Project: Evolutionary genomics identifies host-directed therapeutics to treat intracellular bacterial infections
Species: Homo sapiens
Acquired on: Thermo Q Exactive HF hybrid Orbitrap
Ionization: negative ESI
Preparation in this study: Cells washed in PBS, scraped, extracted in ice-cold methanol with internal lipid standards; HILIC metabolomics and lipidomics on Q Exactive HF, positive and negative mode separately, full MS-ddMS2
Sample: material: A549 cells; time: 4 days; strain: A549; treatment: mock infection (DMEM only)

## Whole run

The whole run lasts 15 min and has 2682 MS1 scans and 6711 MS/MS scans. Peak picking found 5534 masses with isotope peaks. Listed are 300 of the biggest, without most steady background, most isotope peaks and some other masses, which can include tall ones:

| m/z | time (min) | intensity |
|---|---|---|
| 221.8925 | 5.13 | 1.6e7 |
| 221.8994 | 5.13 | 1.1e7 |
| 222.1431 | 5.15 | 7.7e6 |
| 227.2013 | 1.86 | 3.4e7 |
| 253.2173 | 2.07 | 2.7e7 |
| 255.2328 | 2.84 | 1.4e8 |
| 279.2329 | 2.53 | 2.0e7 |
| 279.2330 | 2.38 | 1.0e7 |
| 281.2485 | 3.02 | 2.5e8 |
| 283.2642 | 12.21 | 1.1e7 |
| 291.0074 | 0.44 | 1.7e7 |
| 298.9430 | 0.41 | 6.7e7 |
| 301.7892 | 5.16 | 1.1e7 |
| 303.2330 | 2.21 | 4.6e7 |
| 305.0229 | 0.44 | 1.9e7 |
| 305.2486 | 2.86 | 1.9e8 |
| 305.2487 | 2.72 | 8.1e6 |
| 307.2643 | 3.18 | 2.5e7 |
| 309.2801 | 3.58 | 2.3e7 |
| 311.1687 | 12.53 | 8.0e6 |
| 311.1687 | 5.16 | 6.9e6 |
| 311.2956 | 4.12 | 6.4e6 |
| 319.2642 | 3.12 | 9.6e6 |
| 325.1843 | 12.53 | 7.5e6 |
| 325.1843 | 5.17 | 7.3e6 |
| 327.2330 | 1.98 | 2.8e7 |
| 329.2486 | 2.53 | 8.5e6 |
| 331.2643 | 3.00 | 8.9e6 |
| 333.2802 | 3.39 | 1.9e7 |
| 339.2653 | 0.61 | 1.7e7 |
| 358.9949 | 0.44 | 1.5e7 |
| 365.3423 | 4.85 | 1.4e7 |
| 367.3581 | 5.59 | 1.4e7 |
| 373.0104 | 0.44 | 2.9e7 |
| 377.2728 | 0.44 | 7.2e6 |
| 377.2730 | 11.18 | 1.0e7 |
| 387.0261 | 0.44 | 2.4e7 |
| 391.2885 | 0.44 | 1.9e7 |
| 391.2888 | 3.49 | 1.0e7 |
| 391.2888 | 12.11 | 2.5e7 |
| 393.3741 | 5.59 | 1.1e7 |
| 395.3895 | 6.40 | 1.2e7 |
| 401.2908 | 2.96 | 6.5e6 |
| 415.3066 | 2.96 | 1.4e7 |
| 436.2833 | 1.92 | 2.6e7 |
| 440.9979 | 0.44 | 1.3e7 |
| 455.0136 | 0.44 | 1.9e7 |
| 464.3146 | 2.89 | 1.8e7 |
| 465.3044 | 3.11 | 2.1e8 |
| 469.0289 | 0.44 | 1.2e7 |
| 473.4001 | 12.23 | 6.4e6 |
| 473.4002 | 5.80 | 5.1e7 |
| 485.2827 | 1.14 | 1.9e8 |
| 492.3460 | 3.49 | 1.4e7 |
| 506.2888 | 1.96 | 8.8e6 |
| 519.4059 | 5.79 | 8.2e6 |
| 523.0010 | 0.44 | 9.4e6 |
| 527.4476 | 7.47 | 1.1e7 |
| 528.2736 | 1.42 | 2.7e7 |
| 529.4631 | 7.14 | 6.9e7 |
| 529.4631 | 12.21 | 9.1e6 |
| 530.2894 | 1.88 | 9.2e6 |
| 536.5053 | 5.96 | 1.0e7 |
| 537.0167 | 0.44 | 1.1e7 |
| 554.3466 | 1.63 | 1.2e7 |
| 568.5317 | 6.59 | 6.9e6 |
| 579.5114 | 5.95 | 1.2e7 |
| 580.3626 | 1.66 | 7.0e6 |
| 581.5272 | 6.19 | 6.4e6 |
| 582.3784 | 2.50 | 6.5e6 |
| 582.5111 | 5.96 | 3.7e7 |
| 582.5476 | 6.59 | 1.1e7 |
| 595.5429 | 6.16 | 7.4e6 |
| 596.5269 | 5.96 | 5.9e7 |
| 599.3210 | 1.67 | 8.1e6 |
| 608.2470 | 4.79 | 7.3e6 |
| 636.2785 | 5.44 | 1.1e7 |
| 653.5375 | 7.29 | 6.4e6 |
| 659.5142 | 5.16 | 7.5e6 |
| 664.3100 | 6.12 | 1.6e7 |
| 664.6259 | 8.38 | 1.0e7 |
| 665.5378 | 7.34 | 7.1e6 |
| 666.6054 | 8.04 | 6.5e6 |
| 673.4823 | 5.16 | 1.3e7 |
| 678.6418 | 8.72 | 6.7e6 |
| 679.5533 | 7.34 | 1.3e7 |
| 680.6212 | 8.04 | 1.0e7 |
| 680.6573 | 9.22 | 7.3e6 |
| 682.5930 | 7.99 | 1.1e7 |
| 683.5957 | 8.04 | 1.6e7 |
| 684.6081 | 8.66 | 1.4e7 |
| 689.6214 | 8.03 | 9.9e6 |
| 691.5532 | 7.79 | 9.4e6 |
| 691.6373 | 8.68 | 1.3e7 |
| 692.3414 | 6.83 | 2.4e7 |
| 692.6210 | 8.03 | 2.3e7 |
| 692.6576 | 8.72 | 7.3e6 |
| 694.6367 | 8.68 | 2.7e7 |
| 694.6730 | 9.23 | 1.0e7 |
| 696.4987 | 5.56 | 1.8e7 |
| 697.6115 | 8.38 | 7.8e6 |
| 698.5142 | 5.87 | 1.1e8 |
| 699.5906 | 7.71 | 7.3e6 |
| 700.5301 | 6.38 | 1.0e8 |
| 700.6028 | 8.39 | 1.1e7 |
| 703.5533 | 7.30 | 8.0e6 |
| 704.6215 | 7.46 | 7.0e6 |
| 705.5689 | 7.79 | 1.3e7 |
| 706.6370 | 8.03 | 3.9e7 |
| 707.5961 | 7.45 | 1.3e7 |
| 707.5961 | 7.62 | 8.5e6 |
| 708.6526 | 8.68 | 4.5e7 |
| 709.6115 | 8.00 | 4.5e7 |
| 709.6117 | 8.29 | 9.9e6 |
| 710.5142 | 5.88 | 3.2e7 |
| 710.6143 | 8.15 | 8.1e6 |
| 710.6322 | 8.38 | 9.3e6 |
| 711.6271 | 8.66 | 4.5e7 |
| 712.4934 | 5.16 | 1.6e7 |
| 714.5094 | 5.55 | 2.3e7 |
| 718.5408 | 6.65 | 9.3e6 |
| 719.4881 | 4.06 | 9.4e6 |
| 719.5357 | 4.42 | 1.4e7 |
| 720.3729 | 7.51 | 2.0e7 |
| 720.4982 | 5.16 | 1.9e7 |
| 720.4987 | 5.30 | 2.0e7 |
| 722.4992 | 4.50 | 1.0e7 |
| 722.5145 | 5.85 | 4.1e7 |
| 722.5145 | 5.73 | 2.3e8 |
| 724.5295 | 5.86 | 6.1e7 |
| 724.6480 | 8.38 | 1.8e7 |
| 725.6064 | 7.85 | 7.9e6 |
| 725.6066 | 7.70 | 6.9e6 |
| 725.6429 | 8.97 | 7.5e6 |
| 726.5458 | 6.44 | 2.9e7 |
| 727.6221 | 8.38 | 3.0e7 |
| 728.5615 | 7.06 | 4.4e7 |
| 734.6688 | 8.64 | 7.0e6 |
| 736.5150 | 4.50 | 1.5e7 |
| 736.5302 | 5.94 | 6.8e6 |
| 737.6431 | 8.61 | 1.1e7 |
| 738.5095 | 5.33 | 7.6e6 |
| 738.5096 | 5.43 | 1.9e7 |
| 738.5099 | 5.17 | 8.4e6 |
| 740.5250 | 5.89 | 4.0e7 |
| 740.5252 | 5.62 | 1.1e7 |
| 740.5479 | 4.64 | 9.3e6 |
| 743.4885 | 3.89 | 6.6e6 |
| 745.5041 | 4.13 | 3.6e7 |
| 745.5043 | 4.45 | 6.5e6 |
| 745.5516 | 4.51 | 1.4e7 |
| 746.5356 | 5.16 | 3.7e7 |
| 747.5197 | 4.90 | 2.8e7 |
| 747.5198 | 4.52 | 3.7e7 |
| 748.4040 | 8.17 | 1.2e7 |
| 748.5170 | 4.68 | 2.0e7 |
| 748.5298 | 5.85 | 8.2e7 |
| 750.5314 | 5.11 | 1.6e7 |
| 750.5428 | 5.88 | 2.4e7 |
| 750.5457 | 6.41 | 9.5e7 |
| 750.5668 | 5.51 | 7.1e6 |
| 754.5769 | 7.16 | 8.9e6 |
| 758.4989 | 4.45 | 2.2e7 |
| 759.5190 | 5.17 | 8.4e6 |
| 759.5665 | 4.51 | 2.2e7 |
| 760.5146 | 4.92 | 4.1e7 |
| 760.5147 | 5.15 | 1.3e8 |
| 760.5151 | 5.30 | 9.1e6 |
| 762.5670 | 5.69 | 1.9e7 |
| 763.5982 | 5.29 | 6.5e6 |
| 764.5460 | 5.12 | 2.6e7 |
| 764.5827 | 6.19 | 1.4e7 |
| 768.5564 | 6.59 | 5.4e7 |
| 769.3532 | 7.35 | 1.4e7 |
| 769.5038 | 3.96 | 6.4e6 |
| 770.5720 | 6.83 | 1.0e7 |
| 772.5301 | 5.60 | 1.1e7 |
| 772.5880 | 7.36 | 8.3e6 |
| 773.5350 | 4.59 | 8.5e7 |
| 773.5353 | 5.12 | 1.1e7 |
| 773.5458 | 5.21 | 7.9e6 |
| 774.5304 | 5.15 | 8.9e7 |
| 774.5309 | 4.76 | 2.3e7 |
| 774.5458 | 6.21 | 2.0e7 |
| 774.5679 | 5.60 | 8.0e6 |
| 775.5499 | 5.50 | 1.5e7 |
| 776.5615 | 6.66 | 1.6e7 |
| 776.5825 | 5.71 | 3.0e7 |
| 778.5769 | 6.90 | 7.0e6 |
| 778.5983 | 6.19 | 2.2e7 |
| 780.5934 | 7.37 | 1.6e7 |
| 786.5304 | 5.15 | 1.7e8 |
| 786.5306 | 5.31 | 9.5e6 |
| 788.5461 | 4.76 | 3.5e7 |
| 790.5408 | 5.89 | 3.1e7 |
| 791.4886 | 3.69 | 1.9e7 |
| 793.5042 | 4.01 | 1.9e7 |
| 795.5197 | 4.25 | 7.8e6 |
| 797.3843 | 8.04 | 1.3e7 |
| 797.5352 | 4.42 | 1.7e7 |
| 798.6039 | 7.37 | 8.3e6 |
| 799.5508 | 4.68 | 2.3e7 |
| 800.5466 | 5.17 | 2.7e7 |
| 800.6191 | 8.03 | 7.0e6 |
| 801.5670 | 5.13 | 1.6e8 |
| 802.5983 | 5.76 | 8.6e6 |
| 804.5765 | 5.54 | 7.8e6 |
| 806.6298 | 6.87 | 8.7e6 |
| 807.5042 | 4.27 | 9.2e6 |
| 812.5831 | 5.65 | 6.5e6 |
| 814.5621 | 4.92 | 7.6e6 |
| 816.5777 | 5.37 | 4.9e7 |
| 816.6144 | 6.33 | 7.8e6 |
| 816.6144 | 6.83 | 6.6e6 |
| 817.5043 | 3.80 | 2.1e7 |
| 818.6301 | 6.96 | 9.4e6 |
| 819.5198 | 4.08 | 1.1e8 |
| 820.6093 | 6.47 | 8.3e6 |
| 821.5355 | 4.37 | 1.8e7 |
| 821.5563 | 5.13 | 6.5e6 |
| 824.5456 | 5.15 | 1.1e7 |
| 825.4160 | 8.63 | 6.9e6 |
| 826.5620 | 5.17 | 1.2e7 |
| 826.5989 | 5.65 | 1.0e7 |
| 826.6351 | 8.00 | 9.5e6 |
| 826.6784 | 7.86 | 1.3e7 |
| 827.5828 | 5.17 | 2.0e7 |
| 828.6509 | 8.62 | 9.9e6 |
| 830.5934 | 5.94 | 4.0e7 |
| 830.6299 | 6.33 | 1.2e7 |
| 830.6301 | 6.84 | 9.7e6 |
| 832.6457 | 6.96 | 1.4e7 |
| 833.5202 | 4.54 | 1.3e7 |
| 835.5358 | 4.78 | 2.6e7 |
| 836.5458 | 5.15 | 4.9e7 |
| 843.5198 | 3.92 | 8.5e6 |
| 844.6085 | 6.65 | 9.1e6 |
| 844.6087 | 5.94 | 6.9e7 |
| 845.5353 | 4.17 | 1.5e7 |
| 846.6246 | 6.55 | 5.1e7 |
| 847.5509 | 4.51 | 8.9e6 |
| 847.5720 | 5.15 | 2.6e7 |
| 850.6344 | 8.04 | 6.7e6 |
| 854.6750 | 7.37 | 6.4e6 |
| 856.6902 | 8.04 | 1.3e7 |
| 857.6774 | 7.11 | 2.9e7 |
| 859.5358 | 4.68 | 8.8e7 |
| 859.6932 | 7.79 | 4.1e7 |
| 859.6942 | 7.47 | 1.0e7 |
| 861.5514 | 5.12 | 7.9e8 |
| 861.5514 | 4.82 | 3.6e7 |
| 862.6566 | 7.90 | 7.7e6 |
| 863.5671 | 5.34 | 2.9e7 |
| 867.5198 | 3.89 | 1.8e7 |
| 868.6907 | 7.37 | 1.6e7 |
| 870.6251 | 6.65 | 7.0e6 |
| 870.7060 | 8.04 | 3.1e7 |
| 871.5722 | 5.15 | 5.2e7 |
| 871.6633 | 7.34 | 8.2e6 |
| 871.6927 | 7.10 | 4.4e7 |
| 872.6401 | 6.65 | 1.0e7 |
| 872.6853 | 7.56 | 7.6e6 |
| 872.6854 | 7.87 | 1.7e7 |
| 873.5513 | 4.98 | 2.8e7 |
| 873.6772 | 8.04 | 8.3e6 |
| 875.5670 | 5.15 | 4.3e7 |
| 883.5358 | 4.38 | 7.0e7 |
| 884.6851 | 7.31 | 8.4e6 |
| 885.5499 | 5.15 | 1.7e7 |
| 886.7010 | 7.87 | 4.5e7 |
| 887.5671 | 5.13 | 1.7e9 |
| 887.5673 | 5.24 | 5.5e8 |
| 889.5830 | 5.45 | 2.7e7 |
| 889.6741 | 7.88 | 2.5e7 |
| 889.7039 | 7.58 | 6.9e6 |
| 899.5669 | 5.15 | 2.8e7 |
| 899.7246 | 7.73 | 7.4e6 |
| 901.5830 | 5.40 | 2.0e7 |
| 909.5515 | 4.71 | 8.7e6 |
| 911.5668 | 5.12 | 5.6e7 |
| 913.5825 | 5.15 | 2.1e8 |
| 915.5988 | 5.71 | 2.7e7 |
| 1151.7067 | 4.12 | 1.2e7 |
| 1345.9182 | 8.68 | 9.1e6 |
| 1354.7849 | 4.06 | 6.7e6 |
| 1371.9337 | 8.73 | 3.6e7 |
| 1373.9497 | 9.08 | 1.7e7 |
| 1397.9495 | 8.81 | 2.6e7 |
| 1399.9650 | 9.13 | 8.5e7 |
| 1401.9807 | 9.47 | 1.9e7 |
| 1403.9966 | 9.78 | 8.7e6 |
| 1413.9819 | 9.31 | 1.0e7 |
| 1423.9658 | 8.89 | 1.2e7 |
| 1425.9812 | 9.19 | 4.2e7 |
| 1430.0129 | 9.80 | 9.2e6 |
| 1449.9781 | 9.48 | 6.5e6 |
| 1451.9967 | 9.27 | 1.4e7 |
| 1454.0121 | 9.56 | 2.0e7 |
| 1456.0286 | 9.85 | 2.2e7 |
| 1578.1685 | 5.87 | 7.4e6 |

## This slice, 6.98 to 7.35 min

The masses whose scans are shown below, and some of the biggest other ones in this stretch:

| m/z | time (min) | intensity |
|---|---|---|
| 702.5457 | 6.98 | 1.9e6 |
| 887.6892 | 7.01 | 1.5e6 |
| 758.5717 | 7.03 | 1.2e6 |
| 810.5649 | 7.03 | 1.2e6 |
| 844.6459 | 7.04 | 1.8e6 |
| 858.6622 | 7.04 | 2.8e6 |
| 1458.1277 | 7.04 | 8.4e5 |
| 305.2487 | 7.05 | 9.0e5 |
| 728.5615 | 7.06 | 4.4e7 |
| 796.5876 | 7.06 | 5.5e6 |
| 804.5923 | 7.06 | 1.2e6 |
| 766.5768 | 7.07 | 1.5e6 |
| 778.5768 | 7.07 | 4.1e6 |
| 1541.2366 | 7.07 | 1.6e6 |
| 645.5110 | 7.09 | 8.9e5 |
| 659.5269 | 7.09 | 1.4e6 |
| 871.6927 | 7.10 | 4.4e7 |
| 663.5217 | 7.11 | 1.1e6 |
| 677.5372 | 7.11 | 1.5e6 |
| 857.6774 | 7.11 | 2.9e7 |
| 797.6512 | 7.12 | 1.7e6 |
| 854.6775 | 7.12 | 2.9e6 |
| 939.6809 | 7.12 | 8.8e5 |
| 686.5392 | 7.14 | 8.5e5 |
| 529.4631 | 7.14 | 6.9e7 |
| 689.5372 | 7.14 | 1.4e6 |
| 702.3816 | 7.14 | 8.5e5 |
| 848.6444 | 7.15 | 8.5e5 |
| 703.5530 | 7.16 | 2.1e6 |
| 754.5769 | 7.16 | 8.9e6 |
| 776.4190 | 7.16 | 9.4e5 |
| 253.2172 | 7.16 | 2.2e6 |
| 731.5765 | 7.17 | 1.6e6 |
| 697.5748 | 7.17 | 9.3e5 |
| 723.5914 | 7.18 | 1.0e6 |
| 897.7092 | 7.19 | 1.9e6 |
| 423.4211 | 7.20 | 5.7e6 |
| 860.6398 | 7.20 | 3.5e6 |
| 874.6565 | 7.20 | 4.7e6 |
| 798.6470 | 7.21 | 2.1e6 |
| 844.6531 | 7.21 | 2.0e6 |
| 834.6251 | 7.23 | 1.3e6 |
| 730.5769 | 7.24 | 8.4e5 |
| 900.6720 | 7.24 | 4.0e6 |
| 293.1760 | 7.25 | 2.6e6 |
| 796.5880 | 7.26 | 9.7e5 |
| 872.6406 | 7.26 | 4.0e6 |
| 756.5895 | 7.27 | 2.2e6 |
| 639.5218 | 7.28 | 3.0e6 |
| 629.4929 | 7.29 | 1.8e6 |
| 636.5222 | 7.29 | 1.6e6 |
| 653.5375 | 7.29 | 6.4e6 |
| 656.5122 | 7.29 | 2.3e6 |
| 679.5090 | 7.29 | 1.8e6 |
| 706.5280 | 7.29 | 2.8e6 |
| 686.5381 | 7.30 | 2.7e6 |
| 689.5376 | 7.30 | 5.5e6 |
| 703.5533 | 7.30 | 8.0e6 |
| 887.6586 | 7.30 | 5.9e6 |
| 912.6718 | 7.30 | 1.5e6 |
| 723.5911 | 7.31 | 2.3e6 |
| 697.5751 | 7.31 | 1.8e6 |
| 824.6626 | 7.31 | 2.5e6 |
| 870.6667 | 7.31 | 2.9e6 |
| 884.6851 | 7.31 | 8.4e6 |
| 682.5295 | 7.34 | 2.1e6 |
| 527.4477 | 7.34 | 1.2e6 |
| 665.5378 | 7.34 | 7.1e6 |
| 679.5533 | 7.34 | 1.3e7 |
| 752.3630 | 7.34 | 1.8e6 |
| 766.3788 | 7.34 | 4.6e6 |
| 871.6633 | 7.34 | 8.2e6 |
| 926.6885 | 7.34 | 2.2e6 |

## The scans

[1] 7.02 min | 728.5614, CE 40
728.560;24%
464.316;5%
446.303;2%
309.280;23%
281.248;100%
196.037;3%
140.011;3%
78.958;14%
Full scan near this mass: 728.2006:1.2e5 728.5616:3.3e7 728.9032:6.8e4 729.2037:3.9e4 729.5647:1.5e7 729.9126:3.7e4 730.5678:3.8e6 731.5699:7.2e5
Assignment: [M-H]- of PE O-36:2, C41H80NO7P.
Fragment ions:
  728.560 = C41H79NO7P- (precursor)
  309.280 = C20H37O2-
  281.248 = C18H33O2-

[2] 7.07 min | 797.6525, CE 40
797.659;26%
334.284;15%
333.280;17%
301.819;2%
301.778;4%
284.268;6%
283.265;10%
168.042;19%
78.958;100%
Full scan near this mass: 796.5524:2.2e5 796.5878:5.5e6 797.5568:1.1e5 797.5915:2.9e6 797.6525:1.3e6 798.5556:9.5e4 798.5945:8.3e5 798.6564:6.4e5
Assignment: Best ion formula, uncertain: C46H90N2O6P-. This ion alone may not settle the call. The spectrum may be mixed.

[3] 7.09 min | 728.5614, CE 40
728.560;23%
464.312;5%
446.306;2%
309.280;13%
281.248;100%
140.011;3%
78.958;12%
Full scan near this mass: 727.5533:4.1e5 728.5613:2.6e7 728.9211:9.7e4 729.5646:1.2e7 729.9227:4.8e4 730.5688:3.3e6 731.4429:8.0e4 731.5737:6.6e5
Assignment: Composition C41H79NO7P-; not identified further.
Fragment ions:
  728.560 = C41H79NO7P- (precursor)
  309.280 = C20H37O2-
  281.248 = C18H33O2-

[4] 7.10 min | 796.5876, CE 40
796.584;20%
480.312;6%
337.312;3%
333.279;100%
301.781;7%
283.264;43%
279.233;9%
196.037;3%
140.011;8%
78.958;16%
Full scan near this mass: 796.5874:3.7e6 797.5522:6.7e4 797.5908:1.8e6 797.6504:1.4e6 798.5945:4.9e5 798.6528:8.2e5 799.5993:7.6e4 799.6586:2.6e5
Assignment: Lipid: PE 18:0_22:3 (C45H84NO8P, [M-H]-). Chain lengths come from the fragments; sn-positions and double-bond positions are open.
Fragment ions:
  796.584 = C45H83NO8P- (precursor)
  333.279 = C22H37O2-
  283.264 = C18H35O2-
  279.233 = C18H31O2-
  140.011 = C2H7NO4P-

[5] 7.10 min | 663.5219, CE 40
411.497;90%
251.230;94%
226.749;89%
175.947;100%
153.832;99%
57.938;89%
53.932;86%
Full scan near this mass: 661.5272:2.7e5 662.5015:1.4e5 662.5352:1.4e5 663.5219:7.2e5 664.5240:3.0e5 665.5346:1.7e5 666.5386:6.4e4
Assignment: Likely inorganic or metal-containing ion.

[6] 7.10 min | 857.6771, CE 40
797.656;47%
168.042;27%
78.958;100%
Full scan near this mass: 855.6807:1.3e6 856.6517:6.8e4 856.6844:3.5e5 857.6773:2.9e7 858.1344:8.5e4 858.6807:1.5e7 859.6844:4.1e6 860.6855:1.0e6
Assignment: [M+HCOO]- of SM 42:2;O2, C47H93N2O6P (rule-based lipid annotation).
Fragment ions:
  797.656 = C46H90N2O6P- (C2H4O2 lost)
  168.042 = C4H11NO4P-

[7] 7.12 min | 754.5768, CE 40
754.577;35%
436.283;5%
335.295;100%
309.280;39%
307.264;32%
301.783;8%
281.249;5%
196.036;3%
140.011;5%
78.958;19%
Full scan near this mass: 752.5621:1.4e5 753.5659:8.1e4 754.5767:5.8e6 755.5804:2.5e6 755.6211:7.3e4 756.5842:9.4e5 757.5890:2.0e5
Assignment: Likely formula C43H82NO7P ([M-H]-, ion C43H81NO7P-).
Fragment ions:
  754.577 = C43H81NO7P- (precursor)
  436.283 = C21H43NO6P-
  335.295 = C22H39O2-
  309.280 = C20H37O2-
  307.264 = C20H35O2-
  281.249 = C18H33O2-

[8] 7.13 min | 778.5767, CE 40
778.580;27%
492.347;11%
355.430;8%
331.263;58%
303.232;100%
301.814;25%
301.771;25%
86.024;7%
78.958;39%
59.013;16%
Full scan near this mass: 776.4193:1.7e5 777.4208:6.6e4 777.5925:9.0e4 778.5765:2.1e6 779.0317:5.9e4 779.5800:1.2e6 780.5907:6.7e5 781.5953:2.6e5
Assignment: [M-H]- of PE O-40:5, C45H82NO7P.
Fragment ions:
  778.580 = C45H81NO7P- (precursor)
  492.347 = C25H51NO6P-
  331.263 = C22H35O2-
  303.232 = C20H31O2-
  86.024 = C3H4NO2-

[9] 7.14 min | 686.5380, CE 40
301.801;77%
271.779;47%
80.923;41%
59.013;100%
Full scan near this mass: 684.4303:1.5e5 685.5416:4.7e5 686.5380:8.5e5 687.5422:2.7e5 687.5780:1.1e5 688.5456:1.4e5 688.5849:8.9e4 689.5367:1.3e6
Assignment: Likely inorganic or metal-containing ion.

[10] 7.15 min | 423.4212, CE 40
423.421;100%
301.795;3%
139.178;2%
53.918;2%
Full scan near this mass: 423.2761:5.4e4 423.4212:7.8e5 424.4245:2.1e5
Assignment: Best ion formula, uncertain: C28H55O2-.

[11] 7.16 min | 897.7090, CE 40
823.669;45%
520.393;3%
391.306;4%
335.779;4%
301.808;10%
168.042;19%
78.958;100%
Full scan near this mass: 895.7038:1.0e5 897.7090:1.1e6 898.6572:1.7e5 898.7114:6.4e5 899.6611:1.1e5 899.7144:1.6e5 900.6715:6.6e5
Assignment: Best ion formula, uncertain: C51H98N2O8P-.

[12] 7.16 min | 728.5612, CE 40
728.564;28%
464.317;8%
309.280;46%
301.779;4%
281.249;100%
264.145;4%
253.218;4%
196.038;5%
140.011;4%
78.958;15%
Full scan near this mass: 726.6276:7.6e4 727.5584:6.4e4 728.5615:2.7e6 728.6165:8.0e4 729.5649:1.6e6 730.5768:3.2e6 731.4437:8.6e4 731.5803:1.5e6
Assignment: [M-H]- of PE O-36:2, C41H80NO7P.
Fragment ions:
  728.564 = C41H79NO7P- (precursor)
  309.280 = C20H37O2-
  281.249 = C18H33O2-
  253.218 = C16H29O2-
  196.038 = C5H11NO5P-

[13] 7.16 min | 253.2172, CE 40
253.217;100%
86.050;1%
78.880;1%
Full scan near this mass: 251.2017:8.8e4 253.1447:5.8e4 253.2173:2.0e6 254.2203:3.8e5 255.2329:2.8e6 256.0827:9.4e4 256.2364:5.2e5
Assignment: Best ion formula, uncertain: C16H29O2-. This scan alone may not settle the call.

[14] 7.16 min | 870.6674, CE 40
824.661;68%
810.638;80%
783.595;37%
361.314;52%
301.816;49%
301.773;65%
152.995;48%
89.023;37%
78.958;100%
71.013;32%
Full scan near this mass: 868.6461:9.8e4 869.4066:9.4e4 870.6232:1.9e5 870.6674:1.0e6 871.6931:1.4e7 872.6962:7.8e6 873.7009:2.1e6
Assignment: Best ion formula, uncertain: C49H92NO11-. This scan alone may not settle the call. Some main peaks are unassigned, so the spectrum may be mixed.

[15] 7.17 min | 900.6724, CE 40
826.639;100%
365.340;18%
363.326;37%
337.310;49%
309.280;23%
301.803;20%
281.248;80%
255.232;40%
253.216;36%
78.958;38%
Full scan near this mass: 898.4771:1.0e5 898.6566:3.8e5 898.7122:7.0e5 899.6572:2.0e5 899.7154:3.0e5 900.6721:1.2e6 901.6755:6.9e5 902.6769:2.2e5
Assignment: Composition C50H95NO10P-; not identified further.
Fragment ions:
  363.326 = C24H43O2-
  337.310 = C22H41O2-
  309.280 = C20H37O2-
  281.248 = C18H33O2-
  255.232 = C16H31O2-
  253.216 = C16H29O2-

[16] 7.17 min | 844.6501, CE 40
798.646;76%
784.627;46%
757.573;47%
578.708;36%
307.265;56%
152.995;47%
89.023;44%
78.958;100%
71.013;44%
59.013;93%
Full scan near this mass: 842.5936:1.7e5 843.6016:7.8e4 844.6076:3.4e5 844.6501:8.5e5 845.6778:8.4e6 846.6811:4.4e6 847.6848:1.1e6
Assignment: Best ion formula, uncertain: C47H90NO11-. This scan alone may not settle the call.

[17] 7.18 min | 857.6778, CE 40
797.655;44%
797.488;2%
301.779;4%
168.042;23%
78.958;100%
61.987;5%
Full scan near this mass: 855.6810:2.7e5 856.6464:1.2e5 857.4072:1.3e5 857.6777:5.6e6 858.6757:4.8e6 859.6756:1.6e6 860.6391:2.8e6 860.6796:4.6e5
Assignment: SM 42:2;O2, C47H93N2O6P, [M+HCOO]-; sphingomyelin by its class-specific fragments.
Fragment ions:
  797.655 = C46H90N2O6P- (C2H4O2 lost)
  168.042 = C4H11NO4P-

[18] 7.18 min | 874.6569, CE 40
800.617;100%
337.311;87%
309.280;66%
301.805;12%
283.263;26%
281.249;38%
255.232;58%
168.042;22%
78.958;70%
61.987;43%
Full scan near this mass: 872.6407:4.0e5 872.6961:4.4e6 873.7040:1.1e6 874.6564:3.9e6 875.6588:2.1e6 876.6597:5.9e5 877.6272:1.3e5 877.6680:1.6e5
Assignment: Lipid: PC 38:1 (C46H90NO8P, [M+CH3COO]-). Sum composition; the individual chains are not resolved.
Fragment ions:
  800.617 = C45H87NO8P- (C3H6O2 lost)
  337.311 = C22H41O2-
  309.280 = C20H37O2-
  281.249 = C18H33O2-
  255.232 = C16H31O2-
  168.042 = C4H11NO4P-

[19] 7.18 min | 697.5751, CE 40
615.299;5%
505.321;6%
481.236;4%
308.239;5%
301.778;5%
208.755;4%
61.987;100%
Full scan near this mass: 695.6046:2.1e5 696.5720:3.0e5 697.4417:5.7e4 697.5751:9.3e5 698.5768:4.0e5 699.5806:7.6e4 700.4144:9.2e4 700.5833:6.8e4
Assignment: Likely inorganic or metal-containing ion. This scan alone may not settle the call.

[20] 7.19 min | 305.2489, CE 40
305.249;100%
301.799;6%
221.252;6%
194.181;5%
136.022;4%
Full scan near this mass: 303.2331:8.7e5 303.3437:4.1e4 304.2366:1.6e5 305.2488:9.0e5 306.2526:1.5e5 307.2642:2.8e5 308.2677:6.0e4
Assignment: Best ion formula, uncertain: C20H33O2-. This scan alone may not settle the call.

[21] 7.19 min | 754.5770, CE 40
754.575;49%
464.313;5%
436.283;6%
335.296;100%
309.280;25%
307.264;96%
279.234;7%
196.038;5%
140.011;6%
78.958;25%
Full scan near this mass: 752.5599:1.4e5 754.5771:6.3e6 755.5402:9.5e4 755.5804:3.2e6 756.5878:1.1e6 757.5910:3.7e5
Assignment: Likely formula C43H82NO7P ([M-H]-, ion C43H81NO7P-).
Fragment ions:
  754.575 = C43H81NO7P- (precursor)
  464.313 = C23H47NO6P-
  436.283 = C21H43NO6P-
  335.296 = C22H39O2-
  309.280 = C20H37O2-
  307.264 = C20H35O2-
  196.038 = C5H11NO5P-
  140.011 = C2H7NO4P-

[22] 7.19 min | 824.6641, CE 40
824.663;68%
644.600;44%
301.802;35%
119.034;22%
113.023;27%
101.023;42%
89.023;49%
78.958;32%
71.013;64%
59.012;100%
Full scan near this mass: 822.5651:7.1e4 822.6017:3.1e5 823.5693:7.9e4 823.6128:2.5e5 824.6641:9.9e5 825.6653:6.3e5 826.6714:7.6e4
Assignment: Comes out with scan 14, and together they fit one molecule, C48H91NO9, as [M+HCOO]- there and [M-H]- here. So this ion is probably C48H90NO9-.

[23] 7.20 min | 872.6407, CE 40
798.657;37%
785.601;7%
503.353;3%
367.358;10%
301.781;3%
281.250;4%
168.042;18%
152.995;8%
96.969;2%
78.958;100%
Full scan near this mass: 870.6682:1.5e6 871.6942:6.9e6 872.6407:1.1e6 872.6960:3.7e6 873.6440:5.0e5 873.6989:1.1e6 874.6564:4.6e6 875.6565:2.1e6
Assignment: Composition C48H91NO10P-; not identified further. The spectrum may be mixed.

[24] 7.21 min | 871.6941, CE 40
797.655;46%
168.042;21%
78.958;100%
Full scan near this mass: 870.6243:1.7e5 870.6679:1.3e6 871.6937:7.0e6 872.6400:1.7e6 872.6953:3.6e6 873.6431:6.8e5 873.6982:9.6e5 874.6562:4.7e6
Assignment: Comes out with scan 6, and together they fit one molecule, C47H93N2O6P, as [M+HCOO]- there and [M+CH3COO]- here. The ion is then C49H96N2O8P-.

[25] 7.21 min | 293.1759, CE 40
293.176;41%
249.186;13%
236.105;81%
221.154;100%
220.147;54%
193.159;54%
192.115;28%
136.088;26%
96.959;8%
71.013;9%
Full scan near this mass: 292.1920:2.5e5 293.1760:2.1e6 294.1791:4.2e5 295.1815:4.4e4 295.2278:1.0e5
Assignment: Formula only (level 4): ion C17H25O4-; adduct uncertain.
Fragment ions:
  293.176 = C17H25O4- (precursor)
  249.186 = C16H25O2- (CO2 lost)
  236.105 = C13H16O4-•
  221.154 = C14H21O2- (C3H4O2 lost)
  220.147 = C14H20O2-•
  193.159 = C13H21O- (C4H4O3 lost)
  192.115 = C12H16O2-•

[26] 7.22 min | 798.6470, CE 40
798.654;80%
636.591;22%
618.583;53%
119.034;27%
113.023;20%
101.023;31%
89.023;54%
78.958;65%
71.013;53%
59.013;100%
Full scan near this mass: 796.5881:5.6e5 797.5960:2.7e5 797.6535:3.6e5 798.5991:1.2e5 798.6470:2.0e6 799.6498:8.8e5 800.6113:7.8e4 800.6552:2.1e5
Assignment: Elutes with scan 16, and together they fit one molecule, C46H89NO9, as [M+HCOO]- there and [M-H]- here. Without that clue: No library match. No confident formula. Losses from the precursor: C6H10O5 to 636.591, C6H12O6 to 618.583.

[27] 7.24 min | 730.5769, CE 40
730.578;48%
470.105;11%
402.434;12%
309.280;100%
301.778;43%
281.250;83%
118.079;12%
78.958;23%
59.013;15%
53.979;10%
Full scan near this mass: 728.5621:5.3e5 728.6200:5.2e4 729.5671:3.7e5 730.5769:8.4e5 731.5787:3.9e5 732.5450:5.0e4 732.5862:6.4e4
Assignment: Composition C41H81NO7P-; not identified further. This scan alone may not settle the call.

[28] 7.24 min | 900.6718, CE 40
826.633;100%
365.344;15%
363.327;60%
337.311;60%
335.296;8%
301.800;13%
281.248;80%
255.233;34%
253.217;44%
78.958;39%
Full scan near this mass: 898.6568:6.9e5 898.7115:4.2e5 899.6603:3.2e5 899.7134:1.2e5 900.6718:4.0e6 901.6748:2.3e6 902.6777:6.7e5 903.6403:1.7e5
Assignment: [M+CH3COO]- of PC 40:2, C48H92NO8P (rule-based lipid annotation).
Fragment ions:
  826.633 = C47H89NO8P- (C3H6O2 lost)
  363.327 = C24H43O2-
  337.311 = C22H41O2-
  335.296 = C22H39O2-
  281.248 = C18H33O2-
  255.233 = C16H31O2-
  253.217 = C16H29O2-

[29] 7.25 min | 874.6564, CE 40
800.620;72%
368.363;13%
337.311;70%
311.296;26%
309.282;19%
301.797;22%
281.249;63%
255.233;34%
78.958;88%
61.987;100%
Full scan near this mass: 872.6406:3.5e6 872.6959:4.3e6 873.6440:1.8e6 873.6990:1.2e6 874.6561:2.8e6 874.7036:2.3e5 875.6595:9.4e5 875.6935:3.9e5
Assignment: phosphatidylcholine; PC 38:1; C46H90NO8P; [M+CH3COO]-. Sum composition; the individual chains are not resolved.
Fragment ions:
  337.311 = C22H41O2-
  311.296 = C20H39O2-
  281.249 = C18H33O2-
  255.233 = C16H31O2-

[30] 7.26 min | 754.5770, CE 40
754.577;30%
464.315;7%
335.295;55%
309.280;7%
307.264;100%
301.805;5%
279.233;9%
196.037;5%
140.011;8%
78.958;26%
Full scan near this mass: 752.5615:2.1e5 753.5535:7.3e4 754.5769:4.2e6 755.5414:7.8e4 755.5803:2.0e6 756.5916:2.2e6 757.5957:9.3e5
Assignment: Likely formula C43H82NO7P ([M-H]-, ion C43H81NO7P-).
Fragment ions:
  754.577 = C43H81NO7P- (precursor)
  464.315 = C23H47NO6P-
  335.295 = C22H39O2-
  309.280 = C20H37O2-
  307.264 = C20H35O2-
  279.233 = C18H31O2-
  196.037 = C5H11NO5P-
  140.011 = C2H7NO4P-

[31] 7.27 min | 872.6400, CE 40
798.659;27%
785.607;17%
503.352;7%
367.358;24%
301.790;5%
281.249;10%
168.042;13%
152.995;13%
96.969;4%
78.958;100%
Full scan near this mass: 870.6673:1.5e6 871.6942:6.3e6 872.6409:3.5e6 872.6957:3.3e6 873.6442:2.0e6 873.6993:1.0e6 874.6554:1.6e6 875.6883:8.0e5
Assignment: The fragments point to phosphatidylserine: PS 18:1_24:0, C48H92NO10P, [M-H]-.
Fragment ions:
  785.607 = C45H86O8P- (C3H5NO2 lost)
  503.352 = C27H52O6P-
  367.358 = C24H47O2-
  281.249 = C18H33O2-
  168.042 = C4H11NO4P-
  152.995 = C3H6O5P-

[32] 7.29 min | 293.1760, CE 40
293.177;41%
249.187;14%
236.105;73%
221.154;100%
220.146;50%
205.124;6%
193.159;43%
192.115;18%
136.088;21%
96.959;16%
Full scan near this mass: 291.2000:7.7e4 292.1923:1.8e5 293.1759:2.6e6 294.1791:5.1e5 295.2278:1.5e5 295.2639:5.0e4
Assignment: Formula only (level 4): ion C17H25O4-; adduct uncertain.
Fragment ions:
  293.177 = C17H25O4- (precursor)
  249.187 = C16H25O2- (CO2 lost)
  236.105 = C13H16O4-•
  221.154 = C14H21O2- (C3H4O2 lost)
  220.146 = C14H20O2-•
  205.124 = C13H17O2- (C4H8O2 lost)
  193.159 = C13H21O- (C4H4O3 lost)
  192.115 = C12H16O2-•
  136.088 = C9H12O-•

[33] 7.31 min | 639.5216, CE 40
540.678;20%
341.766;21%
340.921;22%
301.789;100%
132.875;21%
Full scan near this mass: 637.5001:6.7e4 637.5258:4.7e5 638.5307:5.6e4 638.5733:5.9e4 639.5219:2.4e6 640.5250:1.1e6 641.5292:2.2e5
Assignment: Likely inorganic or metal-containing ion.

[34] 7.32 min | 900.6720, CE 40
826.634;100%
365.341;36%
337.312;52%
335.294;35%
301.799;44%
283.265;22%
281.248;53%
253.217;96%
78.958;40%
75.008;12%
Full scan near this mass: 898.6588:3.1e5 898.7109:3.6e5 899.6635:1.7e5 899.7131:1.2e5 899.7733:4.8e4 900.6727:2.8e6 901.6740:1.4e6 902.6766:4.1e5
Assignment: PC 40:2, C48H92NO8P, [M+CH3COO]-; phosphatidylcholine by its class-specific fragments.
Fragment ions:
  826.634 = C47H89NO8P- (C3H6O2 lost)
  365.341 = C24H45O2-
  281.248 = C18H33O2-
  253.217 = C16H29O2-

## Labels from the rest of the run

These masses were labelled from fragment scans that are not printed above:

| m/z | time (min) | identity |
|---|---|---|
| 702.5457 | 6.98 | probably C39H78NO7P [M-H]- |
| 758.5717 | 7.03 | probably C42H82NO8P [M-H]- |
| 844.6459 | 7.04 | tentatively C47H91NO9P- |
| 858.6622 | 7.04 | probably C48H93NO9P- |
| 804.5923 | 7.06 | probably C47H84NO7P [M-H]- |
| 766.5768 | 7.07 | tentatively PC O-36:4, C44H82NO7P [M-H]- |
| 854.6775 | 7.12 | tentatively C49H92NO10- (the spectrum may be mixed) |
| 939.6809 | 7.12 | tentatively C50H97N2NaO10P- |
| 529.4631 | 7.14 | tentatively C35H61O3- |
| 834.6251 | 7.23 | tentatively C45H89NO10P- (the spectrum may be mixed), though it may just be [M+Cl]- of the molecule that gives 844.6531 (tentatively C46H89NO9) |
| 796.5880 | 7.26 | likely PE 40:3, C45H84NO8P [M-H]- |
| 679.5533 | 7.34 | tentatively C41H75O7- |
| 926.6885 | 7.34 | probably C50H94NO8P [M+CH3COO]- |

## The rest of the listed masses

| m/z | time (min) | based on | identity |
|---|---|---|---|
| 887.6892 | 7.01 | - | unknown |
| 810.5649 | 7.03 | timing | probably [M-H+CH3COONa]- of the molecule that gives 728.5615 (PE O-36:2) |
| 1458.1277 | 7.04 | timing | probably [2M-H]- of the molecule that gives 728.5615 (PE O-36:2) |
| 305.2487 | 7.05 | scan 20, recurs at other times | tentatively C20H33O2- (perhaps background, or a peak's tail) |
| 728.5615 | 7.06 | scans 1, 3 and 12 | PE O-36:2, C41H80NO7P [M-H]- |
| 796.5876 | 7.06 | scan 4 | PE 18:0_22:3, C45H84NO8P [M-H]- |
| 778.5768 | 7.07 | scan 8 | PE O-40:5, C45H82NO7P [M-H]- |
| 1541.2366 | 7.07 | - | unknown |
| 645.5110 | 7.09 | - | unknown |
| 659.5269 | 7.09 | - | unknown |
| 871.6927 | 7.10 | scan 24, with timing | probably [M+CH3COO]- of the molecule that gives 857.6774 (SM 42:2;O2) |
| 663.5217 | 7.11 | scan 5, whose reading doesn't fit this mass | unknown |
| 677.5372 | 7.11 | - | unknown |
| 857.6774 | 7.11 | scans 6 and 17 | SM 42:2;O2, C47H93N2O6P [M+HCOO]- |
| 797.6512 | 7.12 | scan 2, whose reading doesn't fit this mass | unknown |
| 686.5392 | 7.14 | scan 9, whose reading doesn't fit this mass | unknown |
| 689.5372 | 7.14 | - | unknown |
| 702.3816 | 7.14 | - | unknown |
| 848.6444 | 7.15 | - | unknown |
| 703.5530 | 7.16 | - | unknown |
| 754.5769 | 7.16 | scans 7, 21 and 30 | probably C43H82NO7P [M-H]- |
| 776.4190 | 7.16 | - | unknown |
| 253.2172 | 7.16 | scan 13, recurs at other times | tentatively C16H29O2- (perhaps background, or a peak's tail) |
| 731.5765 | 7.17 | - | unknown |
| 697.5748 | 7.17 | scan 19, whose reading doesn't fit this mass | unknown |
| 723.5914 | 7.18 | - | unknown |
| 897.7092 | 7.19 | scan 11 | tentatively C51H98N2O8P- |
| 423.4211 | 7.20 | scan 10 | tentatively C28H55O2- |
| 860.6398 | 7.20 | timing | probably [M+HCOO]- of the molecule that gives 874.6565 (PC 38:1) |
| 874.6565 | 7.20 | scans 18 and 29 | PC 38:1, C46H90NO8P [M+CH3COO]- |
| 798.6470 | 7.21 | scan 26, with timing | probably [M-H]- of the molecule that gives 844.6531 (tentatively C46H89NO9) |
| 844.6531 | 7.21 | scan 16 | tentatively C47H90NO11-, which with 798.6470 fits [M+HCOO]- of C46H89NO9 |
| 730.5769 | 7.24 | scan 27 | probably C41H81NO7P- |
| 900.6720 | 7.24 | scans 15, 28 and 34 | PC 40:2, C48H92NO8P [M+CH3COO]- |
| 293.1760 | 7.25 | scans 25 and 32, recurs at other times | C17H25O4- (perhaps background, or a peak's tail) |
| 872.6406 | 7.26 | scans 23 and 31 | PS 18:1_24:0, C48H92NO10P [M-H]- |
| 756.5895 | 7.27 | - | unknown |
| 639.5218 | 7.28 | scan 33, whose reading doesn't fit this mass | unknown |
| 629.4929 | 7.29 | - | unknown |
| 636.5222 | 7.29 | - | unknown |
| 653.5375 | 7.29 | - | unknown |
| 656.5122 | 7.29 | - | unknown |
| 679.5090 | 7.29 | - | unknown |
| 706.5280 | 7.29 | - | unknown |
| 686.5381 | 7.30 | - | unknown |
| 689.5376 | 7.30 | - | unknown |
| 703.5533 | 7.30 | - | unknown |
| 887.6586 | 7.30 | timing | probably [M+NO3]- of the molecule that gives 870.6667 (tentatively C48H91NO9) |
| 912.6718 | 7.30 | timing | probably [M+HCOO]- of the molecule that gives 926.6885 (C50H94NO8P) |
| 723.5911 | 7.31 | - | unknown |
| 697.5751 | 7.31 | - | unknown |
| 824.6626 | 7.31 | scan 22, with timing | probably [M-H]- of the molecule that gives 870.6667 (tentatively C48H91NO9) |
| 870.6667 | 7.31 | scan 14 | tentatively C49H92NO11- (the spectrum may be mixed), which with 824.6626, 884.6851 and 887.6586 fits [M+HCOO]- of C48H91NO9 |
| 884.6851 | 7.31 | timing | probably [M+CH3COO]- of the molecule that gives 870.6667 (tentatively C48H91NO9) |
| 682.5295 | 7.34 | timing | probably [M+NO3]- of the molecule that gives 679.5533 (tentatively C39H72O5) |
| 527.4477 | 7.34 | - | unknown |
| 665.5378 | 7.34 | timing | probably [M+HCOO]- of the molecule that gives 679.5533 (tentatively C39H72O5) |
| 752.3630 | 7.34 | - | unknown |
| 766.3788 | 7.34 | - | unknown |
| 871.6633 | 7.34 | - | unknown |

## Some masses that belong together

- At 7.06 min, 3 masses probably come from one molecule, PE O-36:2 (C41H80NO7P): 728.5615 [M-H]-, 810.5649 [M-H+CH3COONa]- and 1458.1277 [2M-H]-.
- At 7.11 min, 2 masses probably come from one molecule, SM 42:2;O2 (C47H93N2O6P): 857.6774 [M+HCOO]- and 871.6927 [M+CH3COO]-.
- At 7.20 min, 2 masses probably come from one molecule, PC 38:1 (C46H90NO8P): 874.6565 [M+CH3COO]- and 860.6398 [M+HCOO]-.
- At 7.21 min, 2 masses probably come from one molecule, C46H89NO9: 844.6531 [M+HCOO]- and 798.6470 [M-H]-.
- At 7.31 min, 4 masses probably come from one molecule, C48H91NO9: 870.6667 [M+HCOO]-, 824.6626 [M-H]-, 884.6851 [M+CH3COO]- and 887.6586 [M+NO3]-.
- At 7.34 min, 2 masses probably come from one molecule, C50H94NO8P: 926.6885 [M+CH3COO]- and 912.6718 [M+HCOO]-.
- At 7.34 min, 3 masses probably come from one molecule, C39H72O5: 679.5533 [M+CH3COO]-, 665.5378 [M+HCOO]- and 682.5295 [M+NO3]-.